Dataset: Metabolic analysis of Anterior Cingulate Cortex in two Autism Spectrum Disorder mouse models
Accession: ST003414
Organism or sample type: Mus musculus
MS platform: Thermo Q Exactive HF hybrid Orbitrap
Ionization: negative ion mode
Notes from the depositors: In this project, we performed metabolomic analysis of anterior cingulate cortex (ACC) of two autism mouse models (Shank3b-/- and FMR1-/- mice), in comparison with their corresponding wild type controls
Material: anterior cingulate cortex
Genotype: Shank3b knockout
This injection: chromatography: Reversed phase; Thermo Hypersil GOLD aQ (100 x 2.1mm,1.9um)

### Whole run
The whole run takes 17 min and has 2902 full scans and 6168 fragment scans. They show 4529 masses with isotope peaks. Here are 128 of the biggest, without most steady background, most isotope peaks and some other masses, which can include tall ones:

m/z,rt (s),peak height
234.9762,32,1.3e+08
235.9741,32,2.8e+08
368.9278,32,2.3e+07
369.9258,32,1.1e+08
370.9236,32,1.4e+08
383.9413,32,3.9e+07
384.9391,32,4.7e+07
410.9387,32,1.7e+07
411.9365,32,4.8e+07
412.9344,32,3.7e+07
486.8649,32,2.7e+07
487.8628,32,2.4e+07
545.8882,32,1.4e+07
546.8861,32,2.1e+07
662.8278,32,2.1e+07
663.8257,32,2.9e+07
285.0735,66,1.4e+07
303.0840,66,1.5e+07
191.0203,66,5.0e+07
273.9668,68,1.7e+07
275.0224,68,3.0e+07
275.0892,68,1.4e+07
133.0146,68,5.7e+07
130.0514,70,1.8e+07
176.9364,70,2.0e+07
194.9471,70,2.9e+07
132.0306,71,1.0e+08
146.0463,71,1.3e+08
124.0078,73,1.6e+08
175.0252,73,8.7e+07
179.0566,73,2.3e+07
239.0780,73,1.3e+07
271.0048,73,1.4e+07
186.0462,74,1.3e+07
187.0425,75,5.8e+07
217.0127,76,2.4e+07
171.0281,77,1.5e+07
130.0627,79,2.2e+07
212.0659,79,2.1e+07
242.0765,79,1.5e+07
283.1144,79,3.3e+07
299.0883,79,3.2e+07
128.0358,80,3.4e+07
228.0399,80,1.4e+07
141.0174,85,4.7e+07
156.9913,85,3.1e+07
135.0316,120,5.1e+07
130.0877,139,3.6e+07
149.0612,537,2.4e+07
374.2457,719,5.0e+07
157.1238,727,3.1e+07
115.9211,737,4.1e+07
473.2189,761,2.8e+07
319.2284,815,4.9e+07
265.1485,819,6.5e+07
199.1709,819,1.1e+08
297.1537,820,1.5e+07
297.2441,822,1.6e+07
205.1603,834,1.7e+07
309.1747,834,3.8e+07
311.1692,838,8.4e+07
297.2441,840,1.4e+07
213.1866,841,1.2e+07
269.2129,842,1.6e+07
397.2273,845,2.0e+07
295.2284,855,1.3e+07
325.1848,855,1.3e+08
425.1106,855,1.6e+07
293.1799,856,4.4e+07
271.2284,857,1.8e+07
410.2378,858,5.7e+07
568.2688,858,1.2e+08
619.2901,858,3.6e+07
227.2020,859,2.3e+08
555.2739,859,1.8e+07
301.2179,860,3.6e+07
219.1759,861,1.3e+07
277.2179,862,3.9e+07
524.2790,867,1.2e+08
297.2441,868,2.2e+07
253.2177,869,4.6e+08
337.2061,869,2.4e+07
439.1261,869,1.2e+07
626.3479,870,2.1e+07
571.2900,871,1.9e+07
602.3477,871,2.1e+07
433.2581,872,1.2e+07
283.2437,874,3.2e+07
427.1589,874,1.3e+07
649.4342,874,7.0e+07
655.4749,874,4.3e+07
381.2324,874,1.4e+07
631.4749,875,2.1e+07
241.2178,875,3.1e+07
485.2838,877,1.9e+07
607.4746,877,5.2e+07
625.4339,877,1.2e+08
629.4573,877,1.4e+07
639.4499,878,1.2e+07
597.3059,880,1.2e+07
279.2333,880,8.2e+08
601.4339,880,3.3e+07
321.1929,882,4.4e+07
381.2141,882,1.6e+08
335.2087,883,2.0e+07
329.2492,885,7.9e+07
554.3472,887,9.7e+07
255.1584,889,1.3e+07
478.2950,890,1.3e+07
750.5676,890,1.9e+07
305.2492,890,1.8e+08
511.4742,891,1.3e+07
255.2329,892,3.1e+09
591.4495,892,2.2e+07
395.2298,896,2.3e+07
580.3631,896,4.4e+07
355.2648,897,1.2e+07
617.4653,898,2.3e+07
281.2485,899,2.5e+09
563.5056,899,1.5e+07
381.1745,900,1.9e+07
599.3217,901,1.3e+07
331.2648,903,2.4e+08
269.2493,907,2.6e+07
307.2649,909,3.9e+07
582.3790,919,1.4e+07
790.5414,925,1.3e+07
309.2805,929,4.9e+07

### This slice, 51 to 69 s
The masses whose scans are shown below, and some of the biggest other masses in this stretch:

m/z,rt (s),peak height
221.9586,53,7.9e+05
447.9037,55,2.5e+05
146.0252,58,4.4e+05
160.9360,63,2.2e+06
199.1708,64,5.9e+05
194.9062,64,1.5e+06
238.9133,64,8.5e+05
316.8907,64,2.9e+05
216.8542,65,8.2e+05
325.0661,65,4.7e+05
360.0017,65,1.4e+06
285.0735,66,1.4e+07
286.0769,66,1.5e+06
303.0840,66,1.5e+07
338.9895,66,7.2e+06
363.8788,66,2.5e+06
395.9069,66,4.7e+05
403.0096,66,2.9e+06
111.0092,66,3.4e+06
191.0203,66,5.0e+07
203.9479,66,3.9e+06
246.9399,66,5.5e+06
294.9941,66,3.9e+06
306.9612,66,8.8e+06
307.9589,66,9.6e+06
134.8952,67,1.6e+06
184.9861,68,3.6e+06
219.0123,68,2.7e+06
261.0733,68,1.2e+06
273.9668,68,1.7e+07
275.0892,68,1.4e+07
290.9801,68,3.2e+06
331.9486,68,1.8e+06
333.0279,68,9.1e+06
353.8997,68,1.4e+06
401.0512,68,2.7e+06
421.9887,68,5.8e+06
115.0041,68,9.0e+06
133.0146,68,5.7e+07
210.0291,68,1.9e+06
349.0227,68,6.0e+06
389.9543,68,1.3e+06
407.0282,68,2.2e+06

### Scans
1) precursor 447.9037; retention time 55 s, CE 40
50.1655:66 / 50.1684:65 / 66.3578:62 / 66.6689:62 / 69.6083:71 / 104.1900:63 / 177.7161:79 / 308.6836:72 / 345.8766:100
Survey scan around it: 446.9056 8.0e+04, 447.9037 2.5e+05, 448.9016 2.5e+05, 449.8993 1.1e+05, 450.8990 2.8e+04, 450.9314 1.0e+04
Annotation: Likely inorganic or metal-containing ion. This scan alone may not settle the call. Confidence 0.78.

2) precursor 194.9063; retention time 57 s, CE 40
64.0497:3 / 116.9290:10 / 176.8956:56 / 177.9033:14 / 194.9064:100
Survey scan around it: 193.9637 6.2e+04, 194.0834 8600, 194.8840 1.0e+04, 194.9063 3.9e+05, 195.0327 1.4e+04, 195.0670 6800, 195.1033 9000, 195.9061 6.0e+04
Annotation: Likely inorganic or metal-containing ion. Confidence 0.80.

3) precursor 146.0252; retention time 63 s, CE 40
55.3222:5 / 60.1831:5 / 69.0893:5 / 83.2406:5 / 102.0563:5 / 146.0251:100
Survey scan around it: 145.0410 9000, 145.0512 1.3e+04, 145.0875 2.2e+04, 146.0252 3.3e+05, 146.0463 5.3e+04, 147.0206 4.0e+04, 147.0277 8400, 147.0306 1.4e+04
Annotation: Ion formula probably C8H4NO2-. This scan alone may not settle the call.

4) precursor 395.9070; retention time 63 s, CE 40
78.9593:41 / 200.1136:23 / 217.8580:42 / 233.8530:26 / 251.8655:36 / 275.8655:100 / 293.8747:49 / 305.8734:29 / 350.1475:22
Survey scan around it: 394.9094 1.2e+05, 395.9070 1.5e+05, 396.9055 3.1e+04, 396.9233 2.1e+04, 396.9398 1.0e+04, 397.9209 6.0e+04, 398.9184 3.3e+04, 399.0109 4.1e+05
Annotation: Likely inorganic or metal-containing ion. Confidence 0.80.

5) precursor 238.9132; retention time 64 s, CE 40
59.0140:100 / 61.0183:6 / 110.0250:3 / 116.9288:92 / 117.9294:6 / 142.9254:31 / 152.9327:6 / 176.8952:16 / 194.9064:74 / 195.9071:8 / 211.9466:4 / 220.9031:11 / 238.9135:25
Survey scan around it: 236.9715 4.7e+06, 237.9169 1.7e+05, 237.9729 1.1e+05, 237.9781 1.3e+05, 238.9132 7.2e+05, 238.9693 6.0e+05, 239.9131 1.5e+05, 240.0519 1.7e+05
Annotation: Likely inorganic or metal-containing ion. Confidence 0.80. The spectrum may be mixed.

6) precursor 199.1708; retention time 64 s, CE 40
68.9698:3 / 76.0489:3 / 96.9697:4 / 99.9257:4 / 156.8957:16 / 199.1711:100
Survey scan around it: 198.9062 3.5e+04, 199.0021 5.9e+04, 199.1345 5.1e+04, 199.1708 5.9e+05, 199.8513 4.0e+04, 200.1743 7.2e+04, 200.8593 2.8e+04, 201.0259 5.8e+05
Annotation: The ion is C12H23O2-.

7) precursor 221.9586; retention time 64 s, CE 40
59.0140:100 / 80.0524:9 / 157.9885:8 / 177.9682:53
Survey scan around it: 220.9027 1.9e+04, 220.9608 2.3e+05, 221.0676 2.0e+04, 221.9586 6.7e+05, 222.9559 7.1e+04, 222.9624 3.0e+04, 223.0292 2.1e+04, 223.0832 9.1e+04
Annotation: Likely inorganic or metal-containing ion. This scan alone may not settle the call. Confidence 0.78.

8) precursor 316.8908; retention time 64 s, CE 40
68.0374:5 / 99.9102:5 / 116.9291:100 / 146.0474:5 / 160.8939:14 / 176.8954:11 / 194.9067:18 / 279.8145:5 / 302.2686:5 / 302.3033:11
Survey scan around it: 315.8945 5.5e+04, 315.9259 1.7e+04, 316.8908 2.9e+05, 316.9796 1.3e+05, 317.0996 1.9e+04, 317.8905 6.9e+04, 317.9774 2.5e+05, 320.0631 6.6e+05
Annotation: Likely inorganic or metal-containing ion. This scan alone may not settle the call. Confidence 0.78.

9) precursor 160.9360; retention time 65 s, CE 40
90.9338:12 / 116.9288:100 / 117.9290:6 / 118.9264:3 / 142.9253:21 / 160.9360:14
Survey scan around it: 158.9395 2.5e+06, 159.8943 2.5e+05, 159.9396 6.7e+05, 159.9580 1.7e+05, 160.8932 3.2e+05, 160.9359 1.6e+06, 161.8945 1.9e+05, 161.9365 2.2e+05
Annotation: Likely inorganic or metal-containing ion. Confidence 0.80.

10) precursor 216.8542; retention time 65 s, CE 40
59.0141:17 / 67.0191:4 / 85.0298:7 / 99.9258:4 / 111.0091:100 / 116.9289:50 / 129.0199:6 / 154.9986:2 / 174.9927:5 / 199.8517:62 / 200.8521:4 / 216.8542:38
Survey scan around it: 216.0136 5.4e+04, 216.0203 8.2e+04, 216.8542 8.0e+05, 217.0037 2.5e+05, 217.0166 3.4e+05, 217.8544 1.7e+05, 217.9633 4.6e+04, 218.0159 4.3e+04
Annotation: Likely inorganic or metal-containing ion. This scan alone may not settle the call. Confidence 0.78.

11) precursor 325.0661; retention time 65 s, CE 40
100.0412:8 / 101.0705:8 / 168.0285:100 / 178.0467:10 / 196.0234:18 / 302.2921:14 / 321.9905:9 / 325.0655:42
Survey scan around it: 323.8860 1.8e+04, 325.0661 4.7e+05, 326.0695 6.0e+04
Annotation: [M+Na-2H]- of C11H16N2O8; probably spaglumic acid, CC(=O)NC(CC(=O)O)C(=O)NC(CCC(=O)O)C(=O)O or a near isomer. Confidence 0.83. Class: Carboxylic acids and derivatives. Another ion of the same compound would help confirm this.
Assigned peaks: 100.0412 C4H6NO2-; 168.0285 C5H7NNaO4-; 196.0234 C6H7NNaO5-; 325.0655 precursor

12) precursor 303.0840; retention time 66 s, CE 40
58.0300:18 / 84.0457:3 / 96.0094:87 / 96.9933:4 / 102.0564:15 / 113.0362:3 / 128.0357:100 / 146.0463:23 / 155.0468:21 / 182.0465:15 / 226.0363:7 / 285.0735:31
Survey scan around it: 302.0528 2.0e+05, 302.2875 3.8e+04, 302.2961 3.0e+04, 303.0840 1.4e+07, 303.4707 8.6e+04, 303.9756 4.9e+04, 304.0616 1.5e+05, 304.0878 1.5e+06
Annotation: Elutes with scan 11, and together they fit one molecule, C11H16N2O8, as [M+Na-2H]- there and [M-H]- here. C11H16N2O8, seen as [M-H]-. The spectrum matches spaglumic acid, CC(=O)NC(CC(=O)O)C(=O)NC(CCC(=O)O)C(=O)O (MSI level 2).
Assigned peaks: 58.0300 C2H4NO-; 84.0457 C4H6NO-; 96.0094 C4H2NO2-; 96.9933 C4HO3-; 102.0564 C4H8NO2-; 113.0362 C4H5N2O2-; 128.0357 C5H6NO3- from *C(CC(=O)O)NC(C)=O; 146.0463 C5H8NO4- from *NC(CCC(=O)O)C(=O)O; 155.0468 C6H7N2O3-; 182.0465 C8H8NO4-; 226.0363 C9H8NO6-; 285.0735 C11H13N2O7-

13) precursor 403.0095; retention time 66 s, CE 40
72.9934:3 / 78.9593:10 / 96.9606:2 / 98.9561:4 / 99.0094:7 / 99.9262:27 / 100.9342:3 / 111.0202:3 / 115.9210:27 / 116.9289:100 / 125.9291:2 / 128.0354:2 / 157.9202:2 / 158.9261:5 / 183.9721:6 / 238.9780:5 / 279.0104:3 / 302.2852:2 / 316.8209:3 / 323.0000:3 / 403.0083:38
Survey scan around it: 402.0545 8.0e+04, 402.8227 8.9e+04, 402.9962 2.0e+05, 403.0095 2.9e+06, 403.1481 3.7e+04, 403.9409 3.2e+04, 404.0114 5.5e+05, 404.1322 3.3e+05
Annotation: Likely inorganic or metal-containing ion. Confidence 0.80.

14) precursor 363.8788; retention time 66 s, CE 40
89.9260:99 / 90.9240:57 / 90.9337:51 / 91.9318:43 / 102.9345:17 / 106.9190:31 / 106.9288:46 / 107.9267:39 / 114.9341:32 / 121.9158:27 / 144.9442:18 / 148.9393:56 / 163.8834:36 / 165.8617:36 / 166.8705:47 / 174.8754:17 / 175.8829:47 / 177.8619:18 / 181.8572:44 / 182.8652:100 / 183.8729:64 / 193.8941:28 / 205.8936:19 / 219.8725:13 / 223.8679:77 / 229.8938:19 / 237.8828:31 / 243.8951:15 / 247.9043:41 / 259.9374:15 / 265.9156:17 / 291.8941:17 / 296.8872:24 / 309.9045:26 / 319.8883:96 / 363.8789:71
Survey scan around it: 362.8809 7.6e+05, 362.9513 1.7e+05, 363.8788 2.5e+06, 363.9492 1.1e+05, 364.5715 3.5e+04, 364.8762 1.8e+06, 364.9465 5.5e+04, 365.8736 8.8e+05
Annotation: Likely inorganic or metal-containing ion. Confidence 0.80.

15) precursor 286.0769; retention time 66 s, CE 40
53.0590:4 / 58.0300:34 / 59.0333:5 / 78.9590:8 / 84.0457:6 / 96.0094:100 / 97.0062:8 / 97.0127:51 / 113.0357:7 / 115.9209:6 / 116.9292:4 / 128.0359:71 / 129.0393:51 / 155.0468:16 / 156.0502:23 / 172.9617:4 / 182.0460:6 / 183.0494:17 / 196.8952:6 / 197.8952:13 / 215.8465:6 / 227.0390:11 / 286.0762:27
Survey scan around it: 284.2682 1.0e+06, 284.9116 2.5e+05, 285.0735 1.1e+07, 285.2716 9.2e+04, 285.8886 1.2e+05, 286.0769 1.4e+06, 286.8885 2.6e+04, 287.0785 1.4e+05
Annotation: Ion C11H13N2O7-, likely [M-H]- of C11H14N2O7; structure open. What was isolated is the M+1 isotope of that ion. Confidence 0.91.

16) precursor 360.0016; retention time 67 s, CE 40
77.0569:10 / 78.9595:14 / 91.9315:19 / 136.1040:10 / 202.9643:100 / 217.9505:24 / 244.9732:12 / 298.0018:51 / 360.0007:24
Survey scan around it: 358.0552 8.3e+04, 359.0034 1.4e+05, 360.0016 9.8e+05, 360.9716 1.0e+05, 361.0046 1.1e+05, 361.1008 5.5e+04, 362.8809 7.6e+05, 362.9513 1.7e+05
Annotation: Likely inorganic or metal-containing ion. Confidence 0.80.

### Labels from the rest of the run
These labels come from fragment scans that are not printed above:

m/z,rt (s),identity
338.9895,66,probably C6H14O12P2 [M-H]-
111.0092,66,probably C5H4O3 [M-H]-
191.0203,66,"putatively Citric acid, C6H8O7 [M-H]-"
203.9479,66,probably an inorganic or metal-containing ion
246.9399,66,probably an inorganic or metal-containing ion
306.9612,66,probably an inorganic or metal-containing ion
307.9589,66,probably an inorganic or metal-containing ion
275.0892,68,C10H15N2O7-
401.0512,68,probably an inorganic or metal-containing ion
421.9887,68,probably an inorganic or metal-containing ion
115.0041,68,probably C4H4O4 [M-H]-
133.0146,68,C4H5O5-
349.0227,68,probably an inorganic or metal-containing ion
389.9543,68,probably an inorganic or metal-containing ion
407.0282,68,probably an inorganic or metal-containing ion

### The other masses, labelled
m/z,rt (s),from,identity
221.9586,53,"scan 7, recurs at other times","probably an inorganic or metal-containing ion (perhaps background, or a peak's tail)"
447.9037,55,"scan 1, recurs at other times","probably an inorganic or metal-containing ion (perhaps background, or a peak's tail)"
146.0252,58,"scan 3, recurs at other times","tentatively C8H4NO2- (perhaps background, or a peak's tail)"
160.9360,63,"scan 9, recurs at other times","probably an inorganic or metal-containing ion (perhaps background, or a peak's tail)"
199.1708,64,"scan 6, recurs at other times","probably C12H23O2- (perhaps background, or a peak's tail)"
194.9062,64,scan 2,probably an inorganic or metal-containing ion
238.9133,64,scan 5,probably an inorganic or metal-containing ion
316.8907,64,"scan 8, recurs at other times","probably an inorganic or metal-containing ion (perhaps background, or a peak's tail)"
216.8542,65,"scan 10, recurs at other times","probably an inorganic or metal-containing ion (perhaps background, or a peak's tail)"
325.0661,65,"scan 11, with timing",probably [M+Na-2H]- of the molecule that gives 303.0840 (putatively spaglumic acid)
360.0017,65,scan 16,probably an inorganic or metal-containing ion
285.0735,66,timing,probably [M-H-H2O]- of the molecule that gives 303.0840 (putatively spaglumic acid)
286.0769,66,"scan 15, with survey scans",probably an isotope peak of 285.0735
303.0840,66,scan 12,"putatively spaglumic acid, C11H16N2O8 [M-H]-"
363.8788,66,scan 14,probably an inorganic or metal-containing ion
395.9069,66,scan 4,probably an inorganic or metal-containing ion
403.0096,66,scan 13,probably an inorganic or metal-containing ion
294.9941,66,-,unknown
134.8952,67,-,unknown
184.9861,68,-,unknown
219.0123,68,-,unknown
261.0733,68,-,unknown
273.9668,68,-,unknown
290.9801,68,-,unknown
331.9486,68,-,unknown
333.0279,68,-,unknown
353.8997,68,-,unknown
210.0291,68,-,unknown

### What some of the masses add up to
- At 66 s, 3 masses probably come from one molecule, putatively spaglumic acid (C11H16N2O8): 303.0840 [M-H]-, 325.0661 [M+Na-2H]- and 285.0735 [M-H-H2O]-.